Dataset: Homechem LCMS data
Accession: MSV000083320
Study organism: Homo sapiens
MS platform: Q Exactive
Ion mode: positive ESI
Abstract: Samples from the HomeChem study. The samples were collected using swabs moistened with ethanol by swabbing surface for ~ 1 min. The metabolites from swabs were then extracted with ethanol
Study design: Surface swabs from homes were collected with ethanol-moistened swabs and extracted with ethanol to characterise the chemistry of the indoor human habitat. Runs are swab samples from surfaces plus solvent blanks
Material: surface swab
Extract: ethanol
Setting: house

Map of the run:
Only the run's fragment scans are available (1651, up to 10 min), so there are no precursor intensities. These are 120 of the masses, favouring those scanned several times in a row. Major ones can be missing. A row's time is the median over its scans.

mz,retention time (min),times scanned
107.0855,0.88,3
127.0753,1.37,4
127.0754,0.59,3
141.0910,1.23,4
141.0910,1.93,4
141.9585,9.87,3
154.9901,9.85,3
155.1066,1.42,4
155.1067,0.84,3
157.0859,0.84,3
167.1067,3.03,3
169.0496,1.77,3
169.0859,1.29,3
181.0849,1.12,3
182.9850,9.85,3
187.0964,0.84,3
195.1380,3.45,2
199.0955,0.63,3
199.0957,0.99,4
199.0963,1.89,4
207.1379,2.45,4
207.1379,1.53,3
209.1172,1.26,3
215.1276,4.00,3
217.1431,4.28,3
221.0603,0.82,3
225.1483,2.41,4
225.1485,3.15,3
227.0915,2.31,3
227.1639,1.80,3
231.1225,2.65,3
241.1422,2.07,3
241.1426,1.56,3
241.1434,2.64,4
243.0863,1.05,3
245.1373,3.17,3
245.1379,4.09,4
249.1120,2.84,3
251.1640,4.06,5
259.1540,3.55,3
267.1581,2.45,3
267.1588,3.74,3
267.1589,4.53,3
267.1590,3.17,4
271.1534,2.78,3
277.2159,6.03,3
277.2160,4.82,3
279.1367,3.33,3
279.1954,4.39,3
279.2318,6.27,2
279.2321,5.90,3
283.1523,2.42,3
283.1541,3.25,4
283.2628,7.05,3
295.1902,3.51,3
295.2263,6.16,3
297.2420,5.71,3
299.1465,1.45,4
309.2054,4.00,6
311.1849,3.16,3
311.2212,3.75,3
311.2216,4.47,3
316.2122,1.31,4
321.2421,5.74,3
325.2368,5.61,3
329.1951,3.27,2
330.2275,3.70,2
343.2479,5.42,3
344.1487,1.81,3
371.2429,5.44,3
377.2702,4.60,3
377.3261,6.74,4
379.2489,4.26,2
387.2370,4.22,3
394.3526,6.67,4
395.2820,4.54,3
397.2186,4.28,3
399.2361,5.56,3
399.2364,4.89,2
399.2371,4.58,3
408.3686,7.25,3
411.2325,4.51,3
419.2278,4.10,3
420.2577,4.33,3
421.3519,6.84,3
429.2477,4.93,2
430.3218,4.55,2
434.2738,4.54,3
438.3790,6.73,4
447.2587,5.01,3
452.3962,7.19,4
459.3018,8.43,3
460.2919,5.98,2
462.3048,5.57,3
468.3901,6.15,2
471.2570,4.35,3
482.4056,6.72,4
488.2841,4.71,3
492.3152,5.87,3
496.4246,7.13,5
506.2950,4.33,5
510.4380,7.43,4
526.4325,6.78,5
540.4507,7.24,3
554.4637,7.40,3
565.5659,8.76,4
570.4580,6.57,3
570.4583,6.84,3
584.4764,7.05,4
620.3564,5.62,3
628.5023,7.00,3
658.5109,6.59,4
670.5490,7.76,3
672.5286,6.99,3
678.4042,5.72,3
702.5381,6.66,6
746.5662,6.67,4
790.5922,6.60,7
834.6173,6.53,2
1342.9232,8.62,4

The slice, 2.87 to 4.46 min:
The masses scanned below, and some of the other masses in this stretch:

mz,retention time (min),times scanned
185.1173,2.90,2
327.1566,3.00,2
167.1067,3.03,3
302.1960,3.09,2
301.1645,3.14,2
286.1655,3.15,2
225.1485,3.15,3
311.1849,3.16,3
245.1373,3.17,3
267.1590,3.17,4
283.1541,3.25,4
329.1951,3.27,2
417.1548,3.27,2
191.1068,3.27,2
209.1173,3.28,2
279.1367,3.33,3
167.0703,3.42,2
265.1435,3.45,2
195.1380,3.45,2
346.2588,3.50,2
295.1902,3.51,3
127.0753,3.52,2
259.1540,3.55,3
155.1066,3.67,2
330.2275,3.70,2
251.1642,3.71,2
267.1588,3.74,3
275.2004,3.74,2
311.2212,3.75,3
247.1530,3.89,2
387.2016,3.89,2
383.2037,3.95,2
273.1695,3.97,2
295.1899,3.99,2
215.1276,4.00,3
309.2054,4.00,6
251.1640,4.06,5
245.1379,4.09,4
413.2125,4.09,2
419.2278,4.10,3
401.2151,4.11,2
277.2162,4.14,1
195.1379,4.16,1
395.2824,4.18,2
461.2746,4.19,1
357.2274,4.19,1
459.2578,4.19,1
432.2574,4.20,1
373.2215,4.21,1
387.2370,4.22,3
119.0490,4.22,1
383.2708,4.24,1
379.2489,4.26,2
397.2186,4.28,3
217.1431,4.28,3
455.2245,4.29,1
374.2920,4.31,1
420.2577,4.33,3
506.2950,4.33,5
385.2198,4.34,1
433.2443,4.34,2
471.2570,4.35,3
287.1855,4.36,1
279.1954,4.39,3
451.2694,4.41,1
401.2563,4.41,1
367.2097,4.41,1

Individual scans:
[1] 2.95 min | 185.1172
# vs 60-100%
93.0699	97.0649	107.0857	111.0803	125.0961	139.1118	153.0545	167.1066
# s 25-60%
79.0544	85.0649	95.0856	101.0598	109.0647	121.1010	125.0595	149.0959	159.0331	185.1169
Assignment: C10H17O3+; most likely C10H16O3 as [M+H]+. No structure assigned. (p = 0.78).
Assigned peaks:
  m/z 79.0544 C6H7+ (loss of C4H10O3)
  m/z 85.0649 C5H9O+ (loss of C5H8O2)
  m/z 93.0699 C7H9+ (loss of C3H8O3)
  m/z 95.0856 C7H11+ (loss of C3H6O3)
  m/z 97.0649 C6H9O+ (loss of C4H8O2)
  m/z 101.0598 C5H9O2+ (loss of C5H8O)
  m/z 107.0857 C8H11+ (loss of C2H6O3)
  m/z 109.0647 C7H9O+ (loss of C3H8O2)
  m/z 111.0803 C7H11O+ (loss of C3H6O2)
  m/z 125.0595 C7H9O2+ (loss of C3H8O)
  m/z 139.1118 C9H15O+ (loss of CH2O2)
  m/z 149.0959 C10H13O+ (loss of 2 H2O)
  m/z 167.1066 C10H15O2+ (loss of H2O)
  m/z 185.1169 C10H17O3+ precursor

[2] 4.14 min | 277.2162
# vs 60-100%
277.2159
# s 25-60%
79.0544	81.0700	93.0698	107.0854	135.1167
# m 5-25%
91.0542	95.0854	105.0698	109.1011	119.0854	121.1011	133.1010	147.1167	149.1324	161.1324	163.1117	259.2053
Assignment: The ion is C18H29O2+. (p = 1.00).
Assigned peaks:
  m/z 79.0544 C6H7+ (loss of C12H22O2)
  m/z 81.0700 C6H9+ (loss of C12H20O2)
  m/z 91.0542 C7H7+ (loss of C11H22O2)
  m/z 93.0698 C7H9+ (loss of C11H20O2)
  m/z 95.0854 C7H11+ (loss of C11H18O2)
  m/z 105.0698 C8H9+ (loss of C10H20O2)
  m/z 107.0854 C8H11+ (loss of C10H18O2)
  m/z 109.1011 C8H13+ (loss of C10H16O2)
  m/z 119.0854 C9H11+ (loss of C9H18O2)
  m/z 133.1010 C10H13+ (loss of C8H16O2)
  m/z 135.1167 C10H15+ (loss of C8H14O2)
  m/z 147.1167 C11H15+ (loss of C7H14O2)
  m/z 149.1324 C11H17+ (loss of C7H12O2)
  m/z 161.1324 C12H17+ (loss of C6H12O2)
  m/z 163.1117 C11H15O+ (loss of C7H14O)
  m/z 259.2053 C18H27O+ (loss of H2O)
  m/z 277.2159 C18H29O2+ precursor

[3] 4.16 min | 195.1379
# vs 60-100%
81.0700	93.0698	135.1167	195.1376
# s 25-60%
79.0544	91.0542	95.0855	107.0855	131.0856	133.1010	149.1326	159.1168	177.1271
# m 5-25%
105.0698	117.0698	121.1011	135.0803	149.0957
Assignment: The ion is C12H19O2+. (p = 1.00).
Assigned peaks:
  m/z 79.0544 C6H7+ (loss of C6H12O2)
  m/z 81.0700 C6H9+ (loss of C6H10O2)
  m/z 91.0542 C7H7+ (loss of C5H12O2)
  m/z 93.0698 C7H9+ (loss of C5H10O2)
  m/z 95.0855 C7H11+ (loss of C5H8O2)
  m/z 105.0698 C8H9+ (loss of C4H10O2)
  m/z 107.0855 C8H11+ (loss of C4H8O2)
  m/z 117.0698 C9H9+
  m/z 131.0856 C10H11+
  m/z 133.1010 C10H13+ (loss of C2H6O2)
  m/z 135.1167 C10H15+ (loss of C2H4O2)
  m/z 149.0957 C10H13O+ (loss of C2H6O)
  m/z 149.1326 C11H17+ (loss of CH2O2)
  m/z 159.1168 C12H15+ (loss of 2 H2O)
  m/z 177.1271 C12H17O+ (loss of H2O)
  m/z 195.1376 C12H19O2+ precursor

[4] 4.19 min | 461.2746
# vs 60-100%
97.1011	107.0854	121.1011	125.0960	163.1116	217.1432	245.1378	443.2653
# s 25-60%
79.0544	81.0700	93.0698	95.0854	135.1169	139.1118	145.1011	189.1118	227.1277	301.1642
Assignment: Tentative composition C23H41O9+. (p = 0.81).
Assigned peaks:
  m/z 79.0544 C6H7+
  m/z 81.0700 C6H9+
  m/z 93.0698 C7H9+
  m/z 95.0854 C7H11+
  m/z 97.1011 C7H13+
  m/z 107.0854 C8H11+
  m/z 135.1169 C10H15+
  m/z 139.1118 C9H15O+
  m/z 145.1011 C11H13+
  m/z 163.1116 C11H15O+
  m/z 189.1118 C9H17O4+
  m/z 217.1432 C11H21O4+
  m/z 227.1277 C12H19O4+
  m/z 245.1378 C12H21O5+
  m/z 301.1642 C15H25O6+ (loss of C8H16O3)
  m/z 443.2653 C23H39O8+ (loss of H2O)

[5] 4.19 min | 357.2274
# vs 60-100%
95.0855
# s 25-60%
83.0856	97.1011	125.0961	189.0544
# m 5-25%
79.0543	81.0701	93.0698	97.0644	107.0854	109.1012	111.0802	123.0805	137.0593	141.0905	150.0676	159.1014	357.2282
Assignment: C19H33O6+; most likely C19H32O6 as [M+H]+. No structure assigned. (p = 0.77).
Assigned peaks:
  m/z 79.0543 C6H7+
  m/z 81.0701 C6H9+
  m/z 83.0856 C6H11+
  m/z 93.0698 C7H9+
  m/z 95.0855 C7H11+
  m/z 97.0644 C6H9O+
  m/z 97.1011 C7H13+
  m/z 107.0854 C8H11+
  m/z 109.1012 C8H13+
  m/z 111.0802 C7H11O+
  m/z 137.0593 C8H9O2+
  m/z 141.0905 C8H13O2+
  m/z 150.0676 C9H10O2+•
  m/z 159.1014 C8H15O3+ (loss of C11H18O3)
  m/z 189.0544 C11H9O3+
  m/z 357.2282 C19H33O6+ precursor

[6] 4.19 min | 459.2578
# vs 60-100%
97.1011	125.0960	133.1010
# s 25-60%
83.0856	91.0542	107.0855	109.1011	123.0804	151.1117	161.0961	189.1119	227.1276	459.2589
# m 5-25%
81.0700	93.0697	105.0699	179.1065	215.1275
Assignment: Tentative composition C23H39O9+. (p = 0.83).
Assigned peaks:
  m/z 81.0700 C6H9+
  m/z 83.0856 C6H11+
  m/z 91.0542 C7H7+
  m/z 93.0697 C7H9+
  m/z 97.1011 C7H13+
  m/z 105.0699 C8H9+
  m/z 107.0855 C8H11+
  m/z 109.1011 C8H13+
  m/z 133.1010 C10H13+
  m/z 151.1117 C10H15O+
  m/z 161.0961 C11H13O+
  m/z 179.1065 C11H15O2+
  m/z 189.1119 C9H17O4+
  m/z 215.1275 C11H19O4+
  m/z 227.1276 C12H19O4+
  m/z 459.2589 C23H39O9+ precursor

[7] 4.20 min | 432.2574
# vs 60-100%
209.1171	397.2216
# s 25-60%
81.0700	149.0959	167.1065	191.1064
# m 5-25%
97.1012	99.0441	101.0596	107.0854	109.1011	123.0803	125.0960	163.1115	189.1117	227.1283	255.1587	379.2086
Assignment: C21H38NO8+; most likely C21H34O8 as [M+NH4]+. No structure assigned. (p = 0.99).
Assigned peaks:
  m/z 81.0700 C6H9+
  m/z 97.1012 C7H13+
  m/z 99.0441 C5H7O2+
  m/z 101.0596 C5H9O2+
  m/z 107.0854 C8H11+
  m/z 109.1011 C8H13+
  m/z 149.0959 C10H13O+
  m/z 163.1115 C11H15O+
  m/z 167.1065 C10H15O2+
  m/z 189.1117 C9H17O4+
  m/z 191.1064 C12H15O2+
  m/z 209.1171 C12H17O3+
  m/z 227.1283 C12H19O4+
  m/z 255.1587 C14H23O4+ (loss of C7H15NO4)
  m/z 397.2216 C21H33O7+ (loss of H2O + NH3)

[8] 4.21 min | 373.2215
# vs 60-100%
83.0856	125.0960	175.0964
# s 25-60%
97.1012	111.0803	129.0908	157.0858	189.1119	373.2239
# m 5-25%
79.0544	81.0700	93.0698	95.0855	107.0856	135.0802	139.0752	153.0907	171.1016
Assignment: Tentative composition C19H33O7+. This ion alone may not settle the call. (p = 0.68).
Assigned peaks:
  m/z 79.0544 C6H7+
  m/z 81.0700 C6H9+
  m/z 83.0856 C6H11+
  m/z 93.0698 C7H9+
  m/z 95.0855 C7H11+
  m/z 97.1012 C7H13+
  m/z 107.0856 C8H11+
  m/z 111.0803 C7H11O+
  m/z 129.0908 C7H13O2+
  m/z 139.0752 C8H11O2+
  m/z 153.0907 C9H13O2+
  m/z 157.0858 C8H13O3+
  m/z 171.1016 C9H15O3+
  m/z 175.0964 C8H15O4+ (loss of C11H18O3)
  m/z 189.1119 C9H17O4+ (loss of C10H16O3)
  m/z 373.2239 C19H33O7+ precursor

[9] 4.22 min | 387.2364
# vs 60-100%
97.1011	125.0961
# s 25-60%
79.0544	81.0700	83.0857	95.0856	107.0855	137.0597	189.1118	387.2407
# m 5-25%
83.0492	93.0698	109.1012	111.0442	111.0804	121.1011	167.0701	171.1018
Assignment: C20H35O7+; most likely C20H34O7 as [M+H]+. No structure assigned. (p = 0.91).
Candidates for C20H34O7 [M+H]+, with the chance of each:
  CCOC(=O)CCCCCCCC(=O)OC(=O)CCCCCCCC(=O)O (in silico): 0.14
  not listed: 0.86
Assigned peaks:
  m/z 79.0544 C6H7+
  m/z 81.0700 C6H9+
  m/z 83.0492 C5H7O+
  m/z 83.0857 C6H11+
  m/z 93.0698 C7H9+
  m/z 95.0856 C7H11+
  m/z 97.1011 C7H13+
  m/z 107.0855 C8H11+
  m/z 109.1012 C8H13+
  m/z 111.0442 C6H7O2+
  m/z 111.0804 C7H11O+
  m/z 137.0597 C8H9O2+
  m/z 167.0701 C9H11O3+
  m/z 171.1018 C9H15O3+
  m/z 189.1118 C9H17O4+ (loss of C11H18O3)
  m/z 387.2407 C20H35O7+ precursor

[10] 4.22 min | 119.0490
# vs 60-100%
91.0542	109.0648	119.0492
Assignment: The ion is C8H7O+. (p = 1.00).
Assigned peaks:
  m/z 91.0542 C7H7+ (loss of CO)
  m/z 119.0492 C8H7O+ precursor

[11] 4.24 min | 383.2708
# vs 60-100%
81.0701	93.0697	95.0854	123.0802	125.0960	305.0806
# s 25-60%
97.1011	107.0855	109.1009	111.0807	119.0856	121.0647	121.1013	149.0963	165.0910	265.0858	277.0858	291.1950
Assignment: Tentative composition C24H35N2O2+. This scan alone may not settle the call. (p = 0.60).
Assigned peaks:
  m/z 81.0701 C6H9+
  m/z 93.0697 C7H9+
  m/z 95.0854 C7H11+
  m/z 97.1011 C7H13+
  m/z 107.0855 C8H11+
  m/z 109.1009 C8H13+
  m/z 111.0807 C7H11O+
  m/z 119.0856 C9H11+
  m/z 121.0647 C8H9O+
  m/z 149.0963 C10H13O+
  m/z 165.0910 C10H13O2+

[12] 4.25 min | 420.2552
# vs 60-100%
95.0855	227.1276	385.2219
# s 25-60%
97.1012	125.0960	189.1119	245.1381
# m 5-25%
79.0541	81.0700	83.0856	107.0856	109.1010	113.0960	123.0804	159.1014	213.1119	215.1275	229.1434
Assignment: Fragments with one fitting formula: 159.1014 C8H15O3+, 113.0960 C7H13O+, 109.1010 C8H13+, 107.0856 C8H11+, 97.1012 C7H13+, 95.0855 C7H11+, 83.0856 C6H11+, 81.0700 C6H9+, 79.0541 C6H7+.

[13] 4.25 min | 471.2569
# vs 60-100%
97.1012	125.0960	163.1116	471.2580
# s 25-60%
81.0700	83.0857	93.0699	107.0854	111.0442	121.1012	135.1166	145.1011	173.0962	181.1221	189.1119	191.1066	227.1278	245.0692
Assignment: C24H39O9+; most likely C24H38O9 as [M+H]+. No structure assigned. (p = 0.77).
Assigned peaks:
  m/z 81.0700 C6H9+
  m/z 83.0857 C6H11+
  m/z 93.0699 C7H9+
  m/z 97.1012 C7H13+
  m/z 107.0854 C8H11+
  m/z 111.0442 C6H7O2+
  m/z 135.1166 C10H15+
  m/z 145.1011 C11H13+
  m/z 163.1116 C11H15O+
  m/z 173.0962 C12H13O+
  m/z 181.1221 C11H17O2+
  m/z 189.1119 C9H17O4+
  m/z 191.1066 C12H15O2+
  m/z 227.1278 C12H19O4+
  m/z 471.2580 C24H39O9+ precursor

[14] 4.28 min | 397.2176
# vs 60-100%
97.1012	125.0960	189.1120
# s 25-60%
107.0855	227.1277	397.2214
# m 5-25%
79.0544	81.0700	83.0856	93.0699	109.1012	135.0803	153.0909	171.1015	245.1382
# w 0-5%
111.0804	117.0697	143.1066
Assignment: Fragments with one fitting formula: 171.1015 C9H15O3+, 109.1012 C8H13+, 107.0855 C8H11+, 97.1012 C7H13+, 93.0699 C7H9+, 83.0856 C6H11+, 81.0700 C6H9+, 79.0544 C6H7+.

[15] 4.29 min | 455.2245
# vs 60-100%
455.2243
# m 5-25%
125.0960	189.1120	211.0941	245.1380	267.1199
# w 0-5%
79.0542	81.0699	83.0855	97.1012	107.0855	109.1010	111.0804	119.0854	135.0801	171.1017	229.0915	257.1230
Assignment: Tentative composition C21H36NaO9+.
Assigned peaks:
  m/z 79.0542 C6H7+
  m/z 81.0699 C6H9+
  m/z 83.0855 C6H11+
  m/z 97.1012 C7H13+
  m/z 107.0855 C8H11+
  m/z 109.1010 C8H13+
  m/z 111.0804 C7H11O+
  m/z 119.0854 C9H11+
  m/z 171.1017 C9H15O3+
  m/z 189.1120 C9H17O4+
  m/z 211.0941 C9H16NaO4+
  m/z 229.0915 C7H17O8+
  m/z 245.1380 C12H21O5+
  m/z 257.1230 C9H21O8+ (loss of C12H15NaO)
  m/z 267.1199 C12H20NaO5+ (loss of C9H16O4)
  m/z 455.2243 C21H36NaO9+ precursor

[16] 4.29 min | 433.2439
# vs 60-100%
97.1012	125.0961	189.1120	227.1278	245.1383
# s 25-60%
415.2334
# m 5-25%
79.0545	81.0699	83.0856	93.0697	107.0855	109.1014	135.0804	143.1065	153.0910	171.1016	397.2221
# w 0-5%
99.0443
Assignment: Probably not a sample metabolite as such: magnesium adduct ion, MgC18H39N3O5S+. (p = 0.54)

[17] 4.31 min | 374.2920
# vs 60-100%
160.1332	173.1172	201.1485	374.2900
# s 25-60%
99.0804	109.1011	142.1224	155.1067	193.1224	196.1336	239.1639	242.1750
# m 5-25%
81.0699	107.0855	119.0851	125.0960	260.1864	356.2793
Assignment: Tentative composition C20H40NO5+. (p = 0.79).
Assigned peaks:
  m/z 81.0699 C6H9+
  m/z 99.0804 C6H11O+
  m/z 107.0855 C8H11+
  m/z 109.1011 C8H13+
  m/z 119.0851 C9H11+
  m/z 142.1224 C8H16NO+
  m/z 155.1067 C9H15O2+
  m/z 160.1332 C8H18NO2+
  m/z 173.1172 C9H17O3+
  m/z 193.1224 C12H17O2+
  m/z 196.1336 C11H18NO2+
  m/z 201.1485 C11H21O3+ (loss of C9H19NO2)
  m/z 242.1750 C13H24NO3+ (loss of C7H16O2)
  m/z 260.1864 C13H26NO4+ (loss of C7H14O)
  m/z 356.2793 C20H38NO4+ (loss of H2O)
  m/z 374.2900 C20H40NO5+ precursor

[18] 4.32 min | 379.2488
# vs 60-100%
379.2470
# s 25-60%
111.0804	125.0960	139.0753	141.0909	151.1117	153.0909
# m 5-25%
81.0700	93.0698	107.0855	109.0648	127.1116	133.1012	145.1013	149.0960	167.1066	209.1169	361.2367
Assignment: C22H35O5+; most likely C22H34O5 as [M+H]+. No structure assigned. (p = 0.80).
Assigned peaks:
  m/z 81.0700 C6H9+
  m/z 93.0698 C7H9+
  m/z 107.0855 C8H11+
  m/z 109.0648 C7H9O+
  m/z 111.0804 C7H11O+
  m/z 127.1116 C8H15O+
  m/z 133.1012 C10H13+
  m/z 139.0753 C8H11O2+
  m/z 141.0909 C8H13O2+
  m/z 145.1013 C11H13+
  m/z 149.0960 C10H13O+
  m/z 151.1117 C10H15O+
  m/z 153.0909 C9H13O2+
  m/z 167.1066 C10H15O2+
  m/z 209.1169 C12H17O3+ (loss of C10H18O2)
  m/z 361.2367 C22H33O4+ (loss of H2O)
  m/z 379.2470 C22H35O5+ precursor

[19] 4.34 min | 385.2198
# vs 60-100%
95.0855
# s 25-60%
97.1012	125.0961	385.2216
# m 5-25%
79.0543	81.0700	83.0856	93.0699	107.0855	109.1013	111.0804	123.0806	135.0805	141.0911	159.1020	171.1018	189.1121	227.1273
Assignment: Fragments with one fitting formula: 171.1018 C9H15O3+, 159.1020 C8H15O3+, 141.0911 C8H13O2+, 111.0804 C7H11O+, 109.1013 C8H13+, 107.0855 C8H11+, 97.1012 C7H13+, 95.0855 C7H11+, 93.0699 C7H9+, 83.0856 C6H11+, 81.0700 C6H9+, 79.0543 C6H7+. Tentative formulas, best first: C18H34NaO7+ 0.16.

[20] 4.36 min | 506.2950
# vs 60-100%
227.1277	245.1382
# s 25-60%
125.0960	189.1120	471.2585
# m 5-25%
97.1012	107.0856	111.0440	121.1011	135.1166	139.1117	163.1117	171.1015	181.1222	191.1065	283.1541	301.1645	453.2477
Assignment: Tentative composition C24H44NO10+. (p = 0.88).
Assigned peaks:
  m/z 97.1012 C7H13+
  m/z 107.0856 C8H11+
  m/z 111.0440 C6H7O2+
  m/z 135.1166 C10H15+
  m/z 139.1117 C9H15O+
  m/z 163.1117 C11H15O+
  m/z 171.1015 C9H15O3+
  m/z 181.1222 C11H17O2+
  m/z 189.1120 C9H17O4+
  m/z 191.1065 C12H15O2+
  m/z 227.1277 C12H19O4+
  m/z 245.1382 C12H21O5+
  m/z 283.1541 C15H23O5+
  m/z 301.1645 C15H25O6+
  m/z 453.2477 C24H37O8+ (loss of 2 H2O + NH3)
  m/z 471.2585 C24H39O9+ (loss of H2O + NH3)

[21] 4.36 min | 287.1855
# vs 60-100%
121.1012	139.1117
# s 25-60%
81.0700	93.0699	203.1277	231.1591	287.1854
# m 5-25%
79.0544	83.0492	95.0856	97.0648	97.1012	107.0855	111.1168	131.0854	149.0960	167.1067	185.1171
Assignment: C15H27O5+; most likely C15H26O5 as [M+H]+. No structure assigned. (p = 0.85).
Assigned peaks:
  m/z 79.0544 C6H7+
  m/z 81.0700 C6H9+
  m/z 83.0492 C5H7O+
  m/z 93.0699 C7H9+ (loss of C8H18O5)
  m/z 95.0856 C7H11+ (loss of C8H16O5)
  m/z 97.0648 C6H9O+ (loss of C9H18O4)
  m/z 97.1012 C7H13+ (loss of C8H14O5)
  m/z 107.0855 C8H11+ (loss of C7H16O5)
  m/z 111.1168 C8H15+ (loss of C7H12O5)
  m/z 131.0854 C10H11+
  m/z 139.1117 C9H15O+ (loss of C6H12O4)
  m/z 149.0960 C10H13O+
  m/z 167.1067 C10H15O2+ (loss of C5H12O3)
  m/z 185.1171 C10H17O3+ (loss of C5H10O2)
  m/z 203.1277 C10H19O4+ (loss of C5H8O)
  m/z 231.1591 C12H23O4+ (loss of C3H4O)
  m/z 287.1854 C15H27O5+ precursor

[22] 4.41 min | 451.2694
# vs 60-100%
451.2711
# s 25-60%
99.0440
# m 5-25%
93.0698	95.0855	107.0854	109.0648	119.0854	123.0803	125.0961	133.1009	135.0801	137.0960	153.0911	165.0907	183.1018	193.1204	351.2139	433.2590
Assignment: Losses from the precursor: H2O to 433.2590. Fragments with one fitting formula: 137.0960 C9H13O+, 133.1009 C10H13+, 119.0854 C9H11+, 109.0648 C7H9O+, 107.0854 C8H11+, 99.0440 C5H7O2+, 95.0855 C7H11+, 93.0698 C7H9+.

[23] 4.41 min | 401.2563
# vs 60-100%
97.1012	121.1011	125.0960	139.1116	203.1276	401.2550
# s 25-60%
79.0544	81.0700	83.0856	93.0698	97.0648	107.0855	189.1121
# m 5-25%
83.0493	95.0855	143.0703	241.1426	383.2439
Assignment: Fragments with one fitting formula: 143.0703 C7H11O3+, 139.1116 C9H15O+, 107.0855 C8H11+, 97.1012 C7H13+, 97.0648 C6H9O+, 95.0855 C7H11+, 93.0698 C7H9+, 83.0856 C6H11+, 83.0493 C5H7O+, 81.0700 C6H9+, 79.0544 C6H7+. Tentative formulas, best first: C20H38N2O4P+ 0.26.

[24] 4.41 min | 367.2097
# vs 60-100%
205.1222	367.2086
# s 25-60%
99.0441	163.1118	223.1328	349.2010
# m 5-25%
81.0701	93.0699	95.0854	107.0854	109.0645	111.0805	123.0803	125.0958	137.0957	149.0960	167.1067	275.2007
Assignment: Fragments with one fitting formula: 163.1118 C11H15O+, 149.0960 C10H13O+, 111.0805 C7H11O+, 109.0645 C7H9O+, 107.0854 C8H11+, 99.0441 C5H7O2+, 95.0854 C7H11+, 93.0699 C7H9+, 81.0701 C6H9+.

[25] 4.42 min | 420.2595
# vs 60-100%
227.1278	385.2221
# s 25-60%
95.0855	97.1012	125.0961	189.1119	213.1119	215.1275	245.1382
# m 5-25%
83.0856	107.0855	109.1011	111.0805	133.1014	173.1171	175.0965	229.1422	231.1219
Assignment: Tentative composition C20H38NO8+.
Assigned peaks:
  m/z 83.0856 C6H11+
  m/z 95.0855 C7H11+
  m/z 97.1012 C7H13+
  m/z 107.0855 C8H11+
  m/z 109.1011 C8H13+
  m/z 111.0805 C7H11O+
  m/z 133.1014 C10H13+
  m/z 173.1171 C9H17O3+
  m/z 175.0965 C8H15O4+
  m/z 189.1119 C9H17O4+
  m/z 213.1119 C11H17O4+
  m/z 215.1275 C11H19O4+
  m/z 227.1278 C12H19O4+ (loss of C8H19NO4)
  m/z 231.1219 C11H19O5+ (loss of C9H19NO3)
  m/z 245.1382 C12H21O5+ (loss of C8H17NO3)
  m/z 385.2221 C20H33O7+ (loss of H2O + NH3)

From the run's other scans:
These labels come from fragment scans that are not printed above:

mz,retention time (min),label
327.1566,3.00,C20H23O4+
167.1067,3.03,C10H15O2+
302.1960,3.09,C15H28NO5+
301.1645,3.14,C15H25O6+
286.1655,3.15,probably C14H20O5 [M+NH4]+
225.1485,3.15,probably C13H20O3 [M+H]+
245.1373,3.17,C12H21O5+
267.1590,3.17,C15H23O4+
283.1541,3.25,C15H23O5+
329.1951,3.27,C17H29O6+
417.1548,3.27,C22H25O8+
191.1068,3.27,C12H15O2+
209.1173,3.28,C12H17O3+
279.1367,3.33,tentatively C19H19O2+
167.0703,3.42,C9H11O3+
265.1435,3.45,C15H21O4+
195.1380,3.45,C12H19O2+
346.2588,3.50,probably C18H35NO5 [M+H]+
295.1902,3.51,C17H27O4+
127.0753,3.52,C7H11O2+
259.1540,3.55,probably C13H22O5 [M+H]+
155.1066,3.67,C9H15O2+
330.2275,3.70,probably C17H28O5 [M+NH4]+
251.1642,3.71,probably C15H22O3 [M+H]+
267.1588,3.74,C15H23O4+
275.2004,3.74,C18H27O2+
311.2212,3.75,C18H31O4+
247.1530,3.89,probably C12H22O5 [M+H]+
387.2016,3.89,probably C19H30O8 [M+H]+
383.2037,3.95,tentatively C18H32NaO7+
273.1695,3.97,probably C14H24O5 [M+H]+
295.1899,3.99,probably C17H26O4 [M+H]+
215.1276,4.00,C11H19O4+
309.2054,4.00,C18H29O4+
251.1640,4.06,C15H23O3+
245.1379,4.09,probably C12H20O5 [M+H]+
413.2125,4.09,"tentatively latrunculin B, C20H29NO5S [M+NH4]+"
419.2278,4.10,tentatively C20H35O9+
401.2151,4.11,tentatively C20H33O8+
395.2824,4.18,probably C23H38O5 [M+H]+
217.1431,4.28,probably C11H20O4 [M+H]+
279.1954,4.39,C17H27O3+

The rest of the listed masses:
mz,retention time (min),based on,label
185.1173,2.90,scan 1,probably C10H16O3 [M+H]+
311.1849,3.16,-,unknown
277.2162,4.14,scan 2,C18H29O2+
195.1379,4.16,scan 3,C12H19O2+
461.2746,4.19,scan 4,tentatively C23H41O9+
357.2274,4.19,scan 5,probably C19H32O6 [M+H]+
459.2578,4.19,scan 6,tentatively C23H39O9+
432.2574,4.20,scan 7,probably C21H34O8 [M+NH4]+
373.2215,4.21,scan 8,tentatively C19H33O7+
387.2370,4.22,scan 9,probably C20H34O7 [M+H]+
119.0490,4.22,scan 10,C8H7O+
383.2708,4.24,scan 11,tentatively C24H35N2O2+
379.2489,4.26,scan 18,probably C22H34O5 [M+H]+
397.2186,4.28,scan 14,unknown
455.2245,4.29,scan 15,tentatively C21H36NaO9+
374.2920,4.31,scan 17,tentatively C20H40NO5+
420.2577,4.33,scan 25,tentatively C20H38NO8+
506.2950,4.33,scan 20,tentatively C24H44NO10+
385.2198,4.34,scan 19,unknown
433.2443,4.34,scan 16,probably a magnesium adduct ion
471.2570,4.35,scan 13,probably C24H38O9 [M+H]+
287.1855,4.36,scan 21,probably C15H26O5 [M+H]+
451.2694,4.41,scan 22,unknown
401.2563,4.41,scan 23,unknown
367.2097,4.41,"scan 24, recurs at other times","unknown (perhaps background, or a peak's tail)"